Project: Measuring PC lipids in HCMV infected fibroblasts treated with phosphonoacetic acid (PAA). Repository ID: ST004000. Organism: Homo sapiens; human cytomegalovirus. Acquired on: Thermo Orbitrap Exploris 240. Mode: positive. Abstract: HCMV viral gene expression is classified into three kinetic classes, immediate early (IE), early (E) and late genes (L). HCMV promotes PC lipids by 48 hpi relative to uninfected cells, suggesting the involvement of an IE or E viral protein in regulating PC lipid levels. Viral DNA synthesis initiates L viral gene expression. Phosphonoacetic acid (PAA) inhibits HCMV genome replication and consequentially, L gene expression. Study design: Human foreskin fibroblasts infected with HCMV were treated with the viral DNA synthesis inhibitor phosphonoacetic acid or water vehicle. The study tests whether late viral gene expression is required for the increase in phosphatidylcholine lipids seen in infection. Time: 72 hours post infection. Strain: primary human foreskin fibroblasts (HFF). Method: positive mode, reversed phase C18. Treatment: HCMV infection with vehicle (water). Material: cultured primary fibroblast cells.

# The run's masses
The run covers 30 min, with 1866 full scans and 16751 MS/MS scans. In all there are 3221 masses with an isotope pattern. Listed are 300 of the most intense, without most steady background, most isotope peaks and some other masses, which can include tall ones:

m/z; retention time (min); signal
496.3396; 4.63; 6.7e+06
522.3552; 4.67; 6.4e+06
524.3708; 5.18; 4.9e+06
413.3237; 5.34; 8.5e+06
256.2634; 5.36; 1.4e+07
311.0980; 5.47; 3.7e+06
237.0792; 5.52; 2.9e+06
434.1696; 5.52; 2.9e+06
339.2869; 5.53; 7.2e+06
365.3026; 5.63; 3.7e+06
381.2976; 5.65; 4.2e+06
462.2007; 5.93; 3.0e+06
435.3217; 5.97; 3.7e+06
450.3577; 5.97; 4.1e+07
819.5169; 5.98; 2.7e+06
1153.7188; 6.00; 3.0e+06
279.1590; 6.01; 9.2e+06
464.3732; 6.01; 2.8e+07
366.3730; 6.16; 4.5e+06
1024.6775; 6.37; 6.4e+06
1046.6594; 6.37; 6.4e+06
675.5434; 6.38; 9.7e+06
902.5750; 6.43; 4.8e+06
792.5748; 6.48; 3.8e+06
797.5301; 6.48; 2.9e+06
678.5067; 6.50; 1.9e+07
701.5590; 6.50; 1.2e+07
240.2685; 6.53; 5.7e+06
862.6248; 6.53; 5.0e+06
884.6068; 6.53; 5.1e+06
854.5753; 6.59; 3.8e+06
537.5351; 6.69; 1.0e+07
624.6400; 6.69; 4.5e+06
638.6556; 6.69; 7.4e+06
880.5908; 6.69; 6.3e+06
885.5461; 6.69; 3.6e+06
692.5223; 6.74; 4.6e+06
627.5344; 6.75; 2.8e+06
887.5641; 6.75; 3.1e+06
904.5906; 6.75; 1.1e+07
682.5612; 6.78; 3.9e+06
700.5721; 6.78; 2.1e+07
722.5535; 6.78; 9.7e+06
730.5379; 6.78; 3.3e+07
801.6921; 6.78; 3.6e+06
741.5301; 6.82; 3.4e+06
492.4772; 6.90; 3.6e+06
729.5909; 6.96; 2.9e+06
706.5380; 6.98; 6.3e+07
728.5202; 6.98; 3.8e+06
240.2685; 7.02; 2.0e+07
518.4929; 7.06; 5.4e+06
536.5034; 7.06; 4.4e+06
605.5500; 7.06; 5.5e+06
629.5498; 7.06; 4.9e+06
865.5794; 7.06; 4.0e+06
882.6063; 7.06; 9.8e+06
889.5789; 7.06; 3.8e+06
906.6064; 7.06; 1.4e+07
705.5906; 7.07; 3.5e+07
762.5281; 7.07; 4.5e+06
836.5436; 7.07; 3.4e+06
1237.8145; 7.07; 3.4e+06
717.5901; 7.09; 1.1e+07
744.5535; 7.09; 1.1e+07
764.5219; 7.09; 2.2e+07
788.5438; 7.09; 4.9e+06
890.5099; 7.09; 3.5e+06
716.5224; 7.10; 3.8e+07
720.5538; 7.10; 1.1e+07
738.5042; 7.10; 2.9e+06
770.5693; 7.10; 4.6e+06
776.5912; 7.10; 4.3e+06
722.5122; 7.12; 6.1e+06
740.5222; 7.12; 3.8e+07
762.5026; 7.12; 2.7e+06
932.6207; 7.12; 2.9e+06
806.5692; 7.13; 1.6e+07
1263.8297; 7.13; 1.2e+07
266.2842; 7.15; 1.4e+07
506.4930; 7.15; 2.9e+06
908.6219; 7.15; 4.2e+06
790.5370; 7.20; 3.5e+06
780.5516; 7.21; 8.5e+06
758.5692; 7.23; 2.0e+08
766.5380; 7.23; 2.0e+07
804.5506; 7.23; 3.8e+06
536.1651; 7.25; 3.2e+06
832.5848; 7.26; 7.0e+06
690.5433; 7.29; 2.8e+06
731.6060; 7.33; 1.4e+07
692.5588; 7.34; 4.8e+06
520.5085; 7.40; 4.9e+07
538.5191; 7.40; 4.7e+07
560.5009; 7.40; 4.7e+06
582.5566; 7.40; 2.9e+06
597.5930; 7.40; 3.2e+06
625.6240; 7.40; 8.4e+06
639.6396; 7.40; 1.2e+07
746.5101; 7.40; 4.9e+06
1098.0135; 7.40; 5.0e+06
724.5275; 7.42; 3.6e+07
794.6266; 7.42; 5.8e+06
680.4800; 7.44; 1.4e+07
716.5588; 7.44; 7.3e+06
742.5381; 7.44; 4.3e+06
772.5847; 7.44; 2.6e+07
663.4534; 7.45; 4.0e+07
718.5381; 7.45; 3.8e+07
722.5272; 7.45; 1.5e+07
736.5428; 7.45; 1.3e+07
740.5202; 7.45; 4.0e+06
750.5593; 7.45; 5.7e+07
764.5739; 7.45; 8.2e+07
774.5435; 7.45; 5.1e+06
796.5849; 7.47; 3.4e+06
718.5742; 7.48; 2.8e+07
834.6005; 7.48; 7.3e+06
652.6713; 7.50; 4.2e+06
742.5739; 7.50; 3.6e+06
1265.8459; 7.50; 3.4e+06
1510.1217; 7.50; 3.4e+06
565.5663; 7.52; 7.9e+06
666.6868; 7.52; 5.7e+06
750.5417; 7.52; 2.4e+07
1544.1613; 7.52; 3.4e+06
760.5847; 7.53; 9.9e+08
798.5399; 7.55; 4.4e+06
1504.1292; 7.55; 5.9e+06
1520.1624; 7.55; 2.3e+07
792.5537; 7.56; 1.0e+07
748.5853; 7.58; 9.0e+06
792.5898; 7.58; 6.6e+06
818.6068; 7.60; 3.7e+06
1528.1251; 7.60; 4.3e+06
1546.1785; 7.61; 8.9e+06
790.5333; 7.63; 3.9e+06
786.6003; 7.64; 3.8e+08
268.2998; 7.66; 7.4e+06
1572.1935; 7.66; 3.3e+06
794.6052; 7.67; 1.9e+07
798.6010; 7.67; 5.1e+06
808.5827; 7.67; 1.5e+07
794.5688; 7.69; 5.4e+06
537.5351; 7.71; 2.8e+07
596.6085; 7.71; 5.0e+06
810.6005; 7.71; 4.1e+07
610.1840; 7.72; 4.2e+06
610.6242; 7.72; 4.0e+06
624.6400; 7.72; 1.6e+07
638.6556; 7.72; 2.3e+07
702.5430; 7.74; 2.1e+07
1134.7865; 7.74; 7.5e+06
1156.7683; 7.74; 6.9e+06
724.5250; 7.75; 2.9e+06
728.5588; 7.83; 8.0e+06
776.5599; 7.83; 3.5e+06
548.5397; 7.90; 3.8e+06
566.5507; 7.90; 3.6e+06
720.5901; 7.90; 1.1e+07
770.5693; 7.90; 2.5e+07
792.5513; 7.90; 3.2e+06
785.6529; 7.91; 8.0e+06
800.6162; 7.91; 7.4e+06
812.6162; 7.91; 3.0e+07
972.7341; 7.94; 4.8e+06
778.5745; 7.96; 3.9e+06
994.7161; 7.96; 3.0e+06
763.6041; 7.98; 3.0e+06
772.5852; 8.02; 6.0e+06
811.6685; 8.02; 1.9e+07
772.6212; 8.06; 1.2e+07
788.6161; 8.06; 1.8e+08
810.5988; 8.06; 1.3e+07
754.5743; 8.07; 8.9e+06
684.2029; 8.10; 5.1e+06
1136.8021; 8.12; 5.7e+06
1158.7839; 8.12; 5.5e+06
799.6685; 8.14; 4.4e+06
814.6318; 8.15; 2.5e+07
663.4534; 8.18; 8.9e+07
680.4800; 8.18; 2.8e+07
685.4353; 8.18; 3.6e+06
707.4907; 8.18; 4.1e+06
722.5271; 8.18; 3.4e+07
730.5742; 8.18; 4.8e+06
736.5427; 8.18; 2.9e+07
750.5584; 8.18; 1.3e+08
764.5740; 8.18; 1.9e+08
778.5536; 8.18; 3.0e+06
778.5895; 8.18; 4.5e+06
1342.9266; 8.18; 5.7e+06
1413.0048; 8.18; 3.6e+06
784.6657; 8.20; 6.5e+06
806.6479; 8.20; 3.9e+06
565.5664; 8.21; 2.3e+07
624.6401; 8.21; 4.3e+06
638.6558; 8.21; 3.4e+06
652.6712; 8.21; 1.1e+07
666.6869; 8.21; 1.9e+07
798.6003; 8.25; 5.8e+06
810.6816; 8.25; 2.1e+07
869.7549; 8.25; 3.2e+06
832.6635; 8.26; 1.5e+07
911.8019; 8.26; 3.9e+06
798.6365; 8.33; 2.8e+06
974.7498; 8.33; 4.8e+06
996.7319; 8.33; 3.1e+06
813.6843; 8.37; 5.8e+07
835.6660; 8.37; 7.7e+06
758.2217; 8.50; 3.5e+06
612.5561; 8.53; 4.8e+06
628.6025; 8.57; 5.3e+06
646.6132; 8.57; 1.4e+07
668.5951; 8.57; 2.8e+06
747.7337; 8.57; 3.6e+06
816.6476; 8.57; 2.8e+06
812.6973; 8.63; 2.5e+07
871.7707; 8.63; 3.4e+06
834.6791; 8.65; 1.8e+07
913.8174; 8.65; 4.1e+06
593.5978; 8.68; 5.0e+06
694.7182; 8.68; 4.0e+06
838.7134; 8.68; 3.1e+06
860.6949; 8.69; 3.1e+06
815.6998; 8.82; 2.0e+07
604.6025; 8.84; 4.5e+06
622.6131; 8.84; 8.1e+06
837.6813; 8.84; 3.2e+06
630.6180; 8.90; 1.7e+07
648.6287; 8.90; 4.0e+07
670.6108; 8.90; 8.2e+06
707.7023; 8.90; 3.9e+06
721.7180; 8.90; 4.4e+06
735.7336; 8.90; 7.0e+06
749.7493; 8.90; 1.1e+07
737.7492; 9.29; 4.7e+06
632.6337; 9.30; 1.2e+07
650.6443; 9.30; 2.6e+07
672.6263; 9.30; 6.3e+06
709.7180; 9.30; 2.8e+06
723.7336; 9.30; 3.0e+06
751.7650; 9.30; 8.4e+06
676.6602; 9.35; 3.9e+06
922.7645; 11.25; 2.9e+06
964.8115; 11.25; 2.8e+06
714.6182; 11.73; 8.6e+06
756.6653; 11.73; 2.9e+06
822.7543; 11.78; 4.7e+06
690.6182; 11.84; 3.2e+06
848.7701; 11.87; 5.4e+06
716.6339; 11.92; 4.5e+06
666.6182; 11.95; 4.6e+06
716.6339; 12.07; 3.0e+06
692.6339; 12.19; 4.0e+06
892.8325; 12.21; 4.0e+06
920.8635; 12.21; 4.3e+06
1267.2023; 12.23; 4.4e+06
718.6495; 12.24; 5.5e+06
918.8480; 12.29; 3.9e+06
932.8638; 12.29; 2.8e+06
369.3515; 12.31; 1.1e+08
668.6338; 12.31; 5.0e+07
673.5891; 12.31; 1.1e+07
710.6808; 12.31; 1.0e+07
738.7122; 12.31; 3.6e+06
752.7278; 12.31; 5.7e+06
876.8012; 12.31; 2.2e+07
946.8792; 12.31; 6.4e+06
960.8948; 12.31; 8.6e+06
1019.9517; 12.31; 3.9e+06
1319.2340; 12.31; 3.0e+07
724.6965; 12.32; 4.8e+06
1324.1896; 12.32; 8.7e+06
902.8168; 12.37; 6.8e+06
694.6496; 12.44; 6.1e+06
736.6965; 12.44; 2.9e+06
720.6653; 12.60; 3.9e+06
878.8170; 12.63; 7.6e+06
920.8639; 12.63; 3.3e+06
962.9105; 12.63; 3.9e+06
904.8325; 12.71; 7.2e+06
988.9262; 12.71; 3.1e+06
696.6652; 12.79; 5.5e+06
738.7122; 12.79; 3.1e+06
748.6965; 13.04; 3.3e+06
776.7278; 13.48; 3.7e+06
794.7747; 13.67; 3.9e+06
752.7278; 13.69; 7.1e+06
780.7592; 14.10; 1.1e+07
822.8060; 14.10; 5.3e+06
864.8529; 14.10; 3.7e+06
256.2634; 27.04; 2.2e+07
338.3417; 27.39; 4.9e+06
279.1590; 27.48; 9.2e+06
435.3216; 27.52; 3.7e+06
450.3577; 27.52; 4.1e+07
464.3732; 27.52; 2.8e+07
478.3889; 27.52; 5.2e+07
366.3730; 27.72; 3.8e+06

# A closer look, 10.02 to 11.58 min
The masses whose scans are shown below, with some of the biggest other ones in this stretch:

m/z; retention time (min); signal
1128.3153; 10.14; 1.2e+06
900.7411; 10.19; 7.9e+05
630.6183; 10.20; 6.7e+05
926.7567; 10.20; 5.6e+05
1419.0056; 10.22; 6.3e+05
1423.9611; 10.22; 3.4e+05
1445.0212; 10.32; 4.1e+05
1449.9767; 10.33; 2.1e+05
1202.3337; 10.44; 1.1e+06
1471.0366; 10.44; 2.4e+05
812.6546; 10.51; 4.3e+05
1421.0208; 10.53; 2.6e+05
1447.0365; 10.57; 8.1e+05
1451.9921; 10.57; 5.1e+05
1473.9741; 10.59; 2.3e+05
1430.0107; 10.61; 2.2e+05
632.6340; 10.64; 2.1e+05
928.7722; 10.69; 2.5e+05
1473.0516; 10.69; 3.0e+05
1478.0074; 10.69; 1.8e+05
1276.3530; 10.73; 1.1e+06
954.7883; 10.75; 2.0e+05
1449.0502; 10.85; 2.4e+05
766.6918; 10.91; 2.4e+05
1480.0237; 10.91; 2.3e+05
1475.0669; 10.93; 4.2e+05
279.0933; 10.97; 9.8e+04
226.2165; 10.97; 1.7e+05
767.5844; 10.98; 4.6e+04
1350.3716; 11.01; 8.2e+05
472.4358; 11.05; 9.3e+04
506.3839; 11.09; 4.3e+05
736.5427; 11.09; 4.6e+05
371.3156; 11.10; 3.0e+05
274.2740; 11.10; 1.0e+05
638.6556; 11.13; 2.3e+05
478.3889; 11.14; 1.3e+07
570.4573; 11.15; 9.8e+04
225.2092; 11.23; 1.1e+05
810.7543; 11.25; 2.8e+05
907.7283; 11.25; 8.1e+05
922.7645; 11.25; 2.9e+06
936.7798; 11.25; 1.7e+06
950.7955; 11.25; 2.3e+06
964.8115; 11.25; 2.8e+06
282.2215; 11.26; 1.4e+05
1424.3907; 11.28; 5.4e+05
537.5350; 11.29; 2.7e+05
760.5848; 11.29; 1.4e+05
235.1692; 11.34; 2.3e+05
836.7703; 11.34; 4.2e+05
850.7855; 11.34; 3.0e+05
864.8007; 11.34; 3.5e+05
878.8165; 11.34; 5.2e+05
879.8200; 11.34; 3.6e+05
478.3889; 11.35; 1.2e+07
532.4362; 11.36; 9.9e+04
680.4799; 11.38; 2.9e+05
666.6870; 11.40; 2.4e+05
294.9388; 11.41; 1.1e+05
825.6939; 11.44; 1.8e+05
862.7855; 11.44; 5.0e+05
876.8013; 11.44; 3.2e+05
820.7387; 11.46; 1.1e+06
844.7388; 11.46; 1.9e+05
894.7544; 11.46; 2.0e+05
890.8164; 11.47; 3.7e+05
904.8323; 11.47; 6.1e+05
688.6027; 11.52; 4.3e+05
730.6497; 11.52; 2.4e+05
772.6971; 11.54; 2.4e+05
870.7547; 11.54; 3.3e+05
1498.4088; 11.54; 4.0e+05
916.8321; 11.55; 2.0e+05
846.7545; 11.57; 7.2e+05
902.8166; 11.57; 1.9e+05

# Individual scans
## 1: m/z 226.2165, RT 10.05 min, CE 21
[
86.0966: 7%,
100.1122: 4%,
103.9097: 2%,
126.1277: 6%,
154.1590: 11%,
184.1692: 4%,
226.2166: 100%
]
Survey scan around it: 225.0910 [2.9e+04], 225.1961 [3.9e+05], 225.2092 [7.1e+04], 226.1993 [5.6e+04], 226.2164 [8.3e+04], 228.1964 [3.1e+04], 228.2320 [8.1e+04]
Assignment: Ion formula C14H28NO+; adduct and structure open.

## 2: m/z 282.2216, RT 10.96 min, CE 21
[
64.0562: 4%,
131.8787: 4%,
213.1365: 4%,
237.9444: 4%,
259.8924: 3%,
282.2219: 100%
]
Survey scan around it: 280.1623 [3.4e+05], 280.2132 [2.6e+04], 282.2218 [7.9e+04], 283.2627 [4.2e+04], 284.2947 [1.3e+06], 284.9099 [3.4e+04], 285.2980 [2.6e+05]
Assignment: Ion formula probably C20H28N+.

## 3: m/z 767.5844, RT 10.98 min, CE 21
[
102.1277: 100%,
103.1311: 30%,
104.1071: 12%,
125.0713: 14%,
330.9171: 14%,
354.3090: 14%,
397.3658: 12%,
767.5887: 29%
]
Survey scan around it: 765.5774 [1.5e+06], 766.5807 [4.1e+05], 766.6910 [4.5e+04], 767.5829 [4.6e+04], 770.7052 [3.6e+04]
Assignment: Not annotated.

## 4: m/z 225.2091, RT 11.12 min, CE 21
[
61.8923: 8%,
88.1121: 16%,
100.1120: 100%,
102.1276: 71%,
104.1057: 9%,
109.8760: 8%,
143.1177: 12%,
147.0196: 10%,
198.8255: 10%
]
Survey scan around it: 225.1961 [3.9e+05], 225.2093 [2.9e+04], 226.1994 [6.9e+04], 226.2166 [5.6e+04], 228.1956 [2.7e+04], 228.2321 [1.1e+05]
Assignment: Not annotated. The spectrum may be mixed.

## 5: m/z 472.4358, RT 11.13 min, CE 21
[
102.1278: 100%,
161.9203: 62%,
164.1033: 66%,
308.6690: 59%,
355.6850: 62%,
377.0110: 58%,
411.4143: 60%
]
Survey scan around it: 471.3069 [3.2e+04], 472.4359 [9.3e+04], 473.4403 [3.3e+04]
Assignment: Ion formula probably C28H58NO4+. A better scan would help confirm this. Much of the strong signal is not assigned to this ion.

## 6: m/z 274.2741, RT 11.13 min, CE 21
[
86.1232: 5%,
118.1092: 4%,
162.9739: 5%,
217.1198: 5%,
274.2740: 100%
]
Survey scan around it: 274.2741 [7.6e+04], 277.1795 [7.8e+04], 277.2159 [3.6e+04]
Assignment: Ion formula probably C16H36NO2+.

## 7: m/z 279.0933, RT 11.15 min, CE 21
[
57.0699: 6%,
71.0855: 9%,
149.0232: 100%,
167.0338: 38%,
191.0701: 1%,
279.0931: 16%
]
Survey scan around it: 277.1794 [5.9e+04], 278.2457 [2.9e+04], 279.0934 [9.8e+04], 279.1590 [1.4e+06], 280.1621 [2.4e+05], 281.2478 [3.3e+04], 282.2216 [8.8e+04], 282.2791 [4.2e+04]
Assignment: No annotation. The spectrum may be mixed.

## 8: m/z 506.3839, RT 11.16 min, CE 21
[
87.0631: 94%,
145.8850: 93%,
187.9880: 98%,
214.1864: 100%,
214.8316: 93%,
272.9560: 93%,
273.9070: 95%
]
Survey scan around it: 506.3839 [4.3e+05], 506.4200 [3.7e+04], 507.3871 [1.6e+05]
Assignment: Ion formula probably C30H52NO5+. A better scan would help confirm this. Much of the strong signal is not assigned to this ion.

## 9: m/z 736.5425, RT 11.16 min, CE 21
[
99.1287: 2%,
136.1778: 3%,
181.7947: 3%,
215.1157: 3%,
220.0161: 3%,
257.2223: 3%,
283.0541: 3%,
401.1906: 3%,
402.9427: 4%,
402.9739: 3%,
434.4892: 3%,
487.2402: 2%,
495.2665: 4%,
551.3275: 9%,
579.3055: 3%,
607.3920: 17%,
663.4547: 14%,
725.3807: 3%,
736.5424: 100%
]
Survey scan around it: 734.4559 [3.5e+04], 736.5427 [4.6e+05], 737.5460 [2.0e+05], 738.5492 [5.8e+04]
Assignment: Formula candidates: C46H75NO4P+ 0.33.

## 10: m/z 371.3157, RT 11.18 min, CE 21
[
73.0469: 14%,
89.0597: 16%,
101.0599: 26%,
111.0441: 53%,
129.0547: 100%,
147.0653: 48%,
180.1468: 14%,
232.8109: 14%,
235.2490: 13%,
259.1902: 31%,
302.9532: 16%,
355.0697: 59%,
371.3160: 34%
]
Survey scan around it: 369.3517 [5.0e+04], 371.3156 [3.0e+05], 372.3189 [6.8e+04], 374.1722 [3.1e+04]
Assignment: Assigned product ions: 259.1902 C14H27O4+, 147.0653 C6H11O4+, 129.0547 C6H9O3+, 111.0441 C6H7O2+. Likely Di(2-ethylhexyl) adipate, CCCCC(CC)COC(=O)CCCCC(=O)OCC(CC)CCCC (C22H42O4, [M+H]+). Likely class: Fatty Acyls.
Chance of each structure for C22H42O4 [M+H]+:
- Di(2-ethylhexyl) adipate, CCCCC(CC)COC(=O)CCCCC(=O)OCC(CC)CCCC: 0.88
- Dioctyl adipate, CCCCCCCCOC(=O)CCCCC(=O)OCCCCCCCC: 0.03
- none of these: 0.09

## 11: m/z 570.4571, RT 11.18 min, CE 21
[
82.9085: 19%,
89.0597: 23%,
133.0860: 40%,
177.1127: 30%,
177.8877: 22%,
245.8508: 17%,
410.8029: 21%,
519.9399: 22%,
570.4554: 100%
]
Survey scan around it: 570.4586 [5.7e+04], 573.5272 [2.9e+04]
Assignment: Ion formula probably C29H64NO9+. The call may need more than this one scan.

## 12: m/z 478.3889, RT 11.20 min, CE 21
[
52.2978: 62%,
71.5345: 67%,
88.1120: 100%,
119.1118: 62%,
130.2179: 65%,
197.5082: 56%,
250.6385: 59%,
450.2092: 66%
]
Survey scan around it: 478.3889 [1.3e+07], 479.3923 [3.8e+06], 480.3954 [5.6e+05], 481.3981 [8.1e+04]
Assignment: Ion formula probably C29H52NO4+. Much of the strong signal is not assigned to this ion.

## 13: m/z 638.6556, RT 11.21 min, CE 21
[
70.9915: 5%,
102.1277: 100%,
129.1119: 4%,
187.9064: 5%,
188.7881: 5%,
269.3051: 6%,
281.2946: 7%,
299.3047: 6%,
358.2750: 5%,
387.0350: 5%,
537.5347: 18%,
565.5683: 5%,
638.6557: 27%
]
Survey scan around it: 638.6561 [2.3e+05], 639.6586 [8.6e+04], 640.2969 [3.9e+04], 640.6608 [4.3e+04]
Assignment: Formula candidates: C40H84N3O2+ 0.25.

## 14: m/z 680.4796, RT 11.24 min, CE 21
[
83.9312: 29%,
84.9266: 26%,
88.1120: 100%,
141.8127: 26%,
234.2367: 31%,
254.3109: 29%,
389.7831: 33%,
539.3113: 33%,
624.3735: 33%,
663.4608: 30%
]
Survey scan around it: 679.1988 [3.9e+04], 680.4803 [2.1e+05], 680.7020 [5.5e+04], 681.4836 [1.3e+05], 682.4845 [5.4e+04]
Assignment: Ion formula C42H67NO4P+; adduct and structure open. This ion alone may not settle the call.

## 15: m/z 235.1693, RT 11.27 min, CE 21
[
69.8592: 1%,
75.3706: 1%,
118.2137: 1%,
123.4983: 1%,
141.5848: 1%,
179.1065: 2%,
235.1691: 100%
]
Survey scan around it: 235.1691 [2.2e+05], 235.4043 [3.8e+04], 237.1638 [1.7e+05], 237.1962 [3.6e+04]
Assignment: Ion formula C15H23O2+; adduct and structure open. A better scan would help confirm this.

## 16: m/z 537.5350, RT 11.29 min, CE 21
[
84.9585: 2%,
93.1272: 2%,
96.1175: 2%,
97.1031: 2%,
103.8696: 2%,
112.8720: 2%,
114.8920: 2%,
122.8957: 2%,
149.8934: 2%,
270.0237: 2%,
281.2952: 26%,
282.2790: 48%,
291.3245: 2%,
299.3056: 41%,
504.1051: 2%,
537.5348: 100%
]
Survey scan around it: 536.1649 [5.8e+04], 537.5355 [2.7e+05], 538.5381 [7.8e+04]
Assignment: [M+H]+ of C34H68N2O2; probably N-[2-(hexadecanoylamino)ethyl]hexadecanamide, CCCCCCCCCCCCCCCC(=O)NCCNC(=O)CCCCCCCCCCCCCCC or a near isomer. Likely class: Fatty Acyls.

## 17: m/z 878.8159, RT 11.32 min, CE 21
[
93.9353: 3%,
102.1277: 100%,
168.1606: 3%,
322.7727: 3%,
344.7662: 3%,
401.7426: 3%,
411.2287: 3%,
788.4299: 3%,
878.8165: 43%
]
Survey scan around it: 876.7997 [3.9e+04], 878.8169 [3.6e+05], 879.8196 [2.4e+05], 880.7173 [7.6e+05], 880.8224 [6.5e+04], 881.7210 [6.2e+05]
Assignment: Ion formula probably C55H108NO6+. A better scan would help confirm this.

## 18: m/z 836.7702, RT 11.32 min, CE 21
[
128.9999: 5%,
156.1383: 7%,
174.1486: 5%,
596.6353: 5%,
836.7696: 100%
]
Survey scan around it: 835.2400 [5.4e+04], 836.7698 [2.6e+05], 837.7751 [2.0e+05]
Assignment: Ion formula probably C52H102NO6+.
Chance of each structure for C52H101NO6 [M+H]+:
- CCCCCC(CCCCC)CC(=O)OCCCCCCCCC(CCCCCCCCOC(=O)CC(CCCCC)CCCCC)OC(=O)CCCCN(CC)CC: 0.06
- CCCCCC(CCCCC)CCOC(=O)CCCCCCCC(CCCCCCCC(=O)OCCC(CCCCC)CCCCC)OC(=O)CCCCN(CC)CC: 0.04
- none of these: 0.90

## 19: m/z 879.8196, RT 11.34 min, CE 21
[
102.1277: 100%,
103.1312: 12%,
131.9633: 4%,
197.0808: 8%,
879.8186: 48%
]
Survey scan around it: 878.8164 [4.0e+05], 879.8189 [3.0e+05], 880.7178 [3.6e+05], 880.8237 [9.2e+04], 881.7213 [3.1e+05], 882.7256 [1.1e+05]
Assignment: Ion formula probably C55H108NO6+. The selected precursor is its M+1 isotope peak.

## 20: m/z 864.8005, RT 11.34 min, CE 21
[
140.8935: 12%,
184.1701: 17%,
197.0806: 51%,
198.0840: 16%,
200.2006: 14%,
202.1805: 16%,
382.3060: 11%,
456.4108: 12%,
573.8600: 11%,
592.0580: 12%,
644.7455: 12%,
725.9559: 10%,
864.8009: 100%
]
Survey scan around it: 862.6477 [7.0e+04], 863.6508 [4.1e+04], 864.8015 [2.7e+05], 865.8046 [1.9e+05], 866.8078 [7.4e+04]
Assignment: Ion formula probably C54H106NO6+. A better scan would help confirm this.

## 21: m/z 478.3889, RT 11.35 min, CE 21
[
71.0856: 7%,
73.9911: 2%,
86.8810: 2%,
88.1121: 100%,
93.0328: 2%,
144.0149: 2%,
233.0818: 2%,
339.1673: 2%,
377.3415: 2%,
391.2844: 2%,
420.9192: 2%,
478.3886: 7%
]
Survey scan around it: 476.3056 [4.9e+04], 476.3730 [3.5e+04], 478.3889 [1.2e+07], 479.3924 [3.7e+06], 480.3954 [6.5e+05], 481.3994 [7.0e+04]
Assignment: Fragment formulas: 88.1121 C5H14N+, 71.0856 C5H11+. Ion formula probably C29H52NO4+.

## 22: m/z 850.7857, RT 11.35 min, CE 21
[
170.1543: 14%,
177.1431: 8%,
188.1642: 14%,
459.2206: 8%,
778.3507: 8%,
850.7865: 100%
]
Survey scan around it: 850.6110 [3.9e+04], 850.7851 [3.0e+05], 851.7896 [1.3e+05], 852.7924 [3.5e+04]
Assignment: Assigned product ions: 188.1642 C10H22NO2+, 170.1543 C10H20NO+. Ion formula probably C53H104NO6+.

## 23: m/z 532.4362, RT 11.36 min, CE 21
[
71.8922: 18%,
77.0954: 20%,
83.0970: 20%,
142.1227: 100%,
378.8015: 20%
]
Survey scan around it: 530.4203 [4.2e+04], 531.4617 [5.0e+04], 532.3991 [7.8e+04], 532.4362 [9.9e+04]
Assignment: Formula candidates: C33H58NO4+ 0.13.

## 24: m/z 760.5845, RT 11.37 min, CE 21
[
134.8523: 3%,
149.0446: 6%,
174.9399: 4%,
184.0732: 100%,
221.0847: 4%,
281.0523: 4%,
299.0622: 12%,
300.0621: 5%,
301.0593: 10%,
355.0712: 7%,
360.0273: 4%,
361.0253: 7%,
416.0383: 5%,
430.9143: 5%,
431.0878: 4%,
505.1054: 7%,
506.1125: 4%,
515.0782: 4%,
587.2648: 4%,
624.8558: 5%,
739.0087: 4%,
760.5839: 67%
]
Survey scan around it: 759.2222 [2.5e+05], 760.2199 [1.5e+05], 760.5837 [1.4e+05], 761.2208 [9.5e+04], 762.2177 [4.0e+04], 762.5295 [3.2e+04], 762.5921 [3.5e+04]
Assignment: Probably PC 34:1, C42H82NO8P, as [M+H]+. The spectrum may be mixed.

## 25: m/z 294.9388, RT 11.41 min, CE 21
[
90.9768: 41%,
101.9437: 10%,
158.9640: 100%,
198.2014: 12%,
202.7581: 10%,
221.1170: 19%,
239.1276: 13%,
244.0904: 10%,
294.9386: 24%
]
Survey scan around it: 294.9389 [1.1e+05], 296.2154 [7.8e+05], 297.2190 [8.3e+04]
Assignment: Likely salt cluster ion.

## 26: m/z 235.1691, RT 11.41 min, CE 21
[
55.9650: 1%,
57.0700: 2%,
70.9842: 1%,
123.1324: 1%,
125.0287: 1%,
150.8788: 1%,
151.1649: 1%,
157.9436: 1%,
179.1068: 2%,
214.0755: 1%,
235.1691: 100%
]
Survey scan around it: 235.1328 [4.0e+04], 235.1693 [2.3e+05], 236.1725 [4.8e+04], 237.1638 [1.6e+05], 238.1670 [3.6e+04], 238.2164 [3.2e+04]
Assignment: Assigned ions: 179.1068 C11H15O2+, 57.0700 C4H9+. Ion formula probably C15H23O2+.

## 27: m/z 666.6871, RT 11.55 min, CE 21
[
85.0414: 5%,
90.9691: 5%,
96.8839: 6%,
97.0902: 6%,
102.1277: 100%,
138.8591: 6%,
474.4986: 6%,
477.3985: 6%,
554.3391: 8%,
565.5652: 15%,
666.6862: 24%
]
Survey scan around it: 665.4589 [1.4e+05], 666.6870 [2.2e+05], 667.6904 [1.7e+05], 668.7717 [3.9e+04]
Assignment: Formula candidates: C42H88N3O2+ 0.18.

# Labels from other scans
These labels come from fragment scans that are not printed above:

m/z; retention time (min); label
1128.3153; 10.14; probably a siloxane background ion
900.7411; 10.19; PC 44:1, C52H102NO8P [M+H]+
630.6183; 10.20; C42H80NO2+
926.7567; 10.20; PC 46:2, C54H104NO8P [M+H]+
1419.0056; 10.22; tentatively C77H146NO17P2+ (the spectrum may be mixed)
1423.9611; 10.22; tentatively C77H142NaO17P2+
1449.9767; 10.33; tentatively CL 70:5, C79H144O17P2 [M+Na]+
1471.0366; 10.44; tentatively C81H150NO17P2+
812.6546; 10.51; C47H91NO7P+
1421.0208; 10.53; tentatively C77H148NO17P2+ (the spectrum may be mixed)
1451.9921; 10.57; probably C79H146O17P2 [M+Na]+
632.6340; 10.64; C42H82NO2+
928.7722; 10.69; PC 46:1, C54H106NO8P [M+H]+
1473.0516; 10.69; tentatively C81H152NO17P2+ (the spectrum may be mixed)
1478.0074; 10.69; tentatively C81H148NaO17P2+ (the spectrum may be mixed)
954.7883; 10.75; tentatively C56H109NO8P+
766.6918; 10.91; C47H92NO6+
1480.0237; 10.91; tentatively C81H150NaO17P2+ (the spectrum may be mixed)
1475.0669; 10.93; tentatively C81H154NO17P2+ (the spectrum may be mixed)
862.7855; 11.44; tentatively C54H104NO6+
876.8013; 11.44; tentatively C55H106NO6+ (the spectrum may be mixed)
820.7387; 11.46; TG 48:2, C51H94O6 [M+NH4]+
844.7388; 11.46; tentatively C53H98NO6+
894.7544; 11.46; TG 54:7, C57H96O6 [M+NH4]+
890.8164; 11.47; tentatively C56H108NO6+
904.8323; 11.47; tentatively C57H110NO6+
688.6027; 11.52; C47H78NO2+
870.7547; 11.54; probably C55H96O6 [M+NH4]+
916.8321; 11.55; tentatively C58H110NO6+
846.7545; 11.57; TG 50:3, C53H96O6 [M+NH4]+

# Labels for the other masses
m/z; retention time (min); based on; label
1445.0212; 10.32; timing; probably [M+NH4]+ of the molecule that gives 1449.9767 (tentatively CL 70:5)
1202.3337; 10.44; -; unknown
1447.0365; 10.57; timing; probably [M+NH4]+ of the molecule that gives 1451.9921 (C79H146O17P2)
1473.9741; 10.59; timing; probably [M+2Na-H]+ of the molecule that gives 1451.9921 (C79H146O17P2)
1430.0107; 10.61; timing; probably [M+H]+ of the molecule that gives 1451.9921 (C79H146O17P2)
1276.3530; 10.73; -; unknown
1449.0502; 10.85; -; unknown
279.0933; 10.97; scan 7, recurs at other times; unknown (perhaps background, or a peak's tail)
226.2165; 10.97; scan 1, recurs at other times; C14H28NO+ (perhaps background, or a peak's tail)
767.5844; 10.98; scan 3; unknown
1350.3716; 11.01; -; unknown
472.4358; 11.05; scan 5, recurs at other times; tentatively C28H58NO4+ (the spectrum may be mixed) (perhaps background, or a peak's tail)
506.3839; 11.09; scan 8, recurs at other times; tentatively C30H52NO5+ (the spectrum may be mixed) (perhaps background, or a peak's tail)
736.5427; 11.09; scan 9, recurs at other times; unknown (perhaps background, or a peak's tail)
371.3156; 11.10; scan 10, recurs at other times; likely Di(2-ethylhexyl) adipate, C22H42O4 [M+H]+, usually a lab contaminant (perhaps background, or a peak's tail)
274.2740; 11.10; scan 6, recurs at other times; tentatively C16H36NO2+ (perhaps background, or a peak's tail)
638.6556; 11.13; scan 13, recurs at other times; unknown (perhaps background, or a peak's tail)
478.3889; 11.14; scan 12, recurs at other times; tentatively C29H52NO4+ (the spectrum may be mixed) (perhaps background, or a peak's tail)
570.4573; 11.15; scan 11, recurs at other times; tentatively C29H64NO9+ (perhaps background, or a peak's tail)
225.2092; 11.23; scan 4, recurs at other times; unknown (perhaps background, or a peak's tail)
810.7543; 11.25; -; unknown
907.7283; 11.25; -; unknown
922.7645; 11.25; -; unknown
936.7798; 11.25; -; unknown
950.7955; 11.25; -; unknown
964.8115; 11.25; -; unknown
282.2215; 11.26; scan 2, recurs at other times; tentatively C20H28N+ (perhaps background, or a peak's tail)
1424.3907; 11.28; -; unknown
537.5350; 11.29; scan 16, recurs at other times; likely N-[2-(hexadecanoylamino)ethyl]hexadecanamide or an isomer, C34H68N2O2 [M+H]+, usually a lab contaminant (perhaps background, or a peak's tail)
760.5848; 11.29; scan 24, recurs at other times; likely PC 34:1, C42H82NO8P [M+H]+ (the spectrum may be mixed) (perhaps background, or a peak's tail)
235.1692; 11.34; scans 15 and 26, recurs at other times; probably C15H23O2+ (perhaps background, or a peak's tail)
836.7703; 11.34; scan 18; tentatively C52H102NO6+
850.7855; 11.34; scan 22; tentatively C53H104NO6+
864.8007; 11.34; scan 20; tentatively C54H106NO6+
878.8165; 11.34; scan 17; tentatively C55H108NO6+
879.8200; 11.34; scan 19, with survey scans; probably an isotope peak of 878.8165
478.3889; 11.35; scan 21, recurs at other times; tentatively C29H52NO4+ (perhaps background, or a peak's tail)
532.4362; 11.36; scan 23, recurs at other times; unknown (perhaps background, or a peak's tail)
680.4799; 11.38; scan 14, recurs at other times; probably C42H67NO4P+ (perhaps background, or a peak's tail)
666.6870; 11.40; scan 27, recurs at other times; unknown (perhaps background, or a peak's tail)
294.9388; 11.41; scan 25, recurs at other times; probably a salt cluster ion (perhaps background, or a peak's tail)
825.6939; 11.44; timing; probably [M+Na]+ of the molecule that gives 820.7387 (TG 48:2)
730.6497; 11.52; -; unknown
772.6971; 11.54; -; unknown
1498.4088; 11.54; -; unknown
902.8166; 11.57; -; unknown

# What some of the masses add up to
- At 10.33 min, 2 masses probably come from one molecule, tentatively CL 70:5 (C79H144O17P2): 1449.9767 [M+Na]+ and 1445.0212 [M+NH4]+.
- At 10.57 min, 4 masses probably come from one molecule, C79H146O17P2: 1451.9921 [M+Na]+, 1430.0107 [M+H]+, 1447.0365 [M+NH4]+ and 1473.9741 [M+2Na-H]+.
- At 11.46 min, 2 masses probably come from one molecule, TG 48:2 (C51H94O6): 820.7387 [M+NH4]+ and 825.6939 [M+Na]+.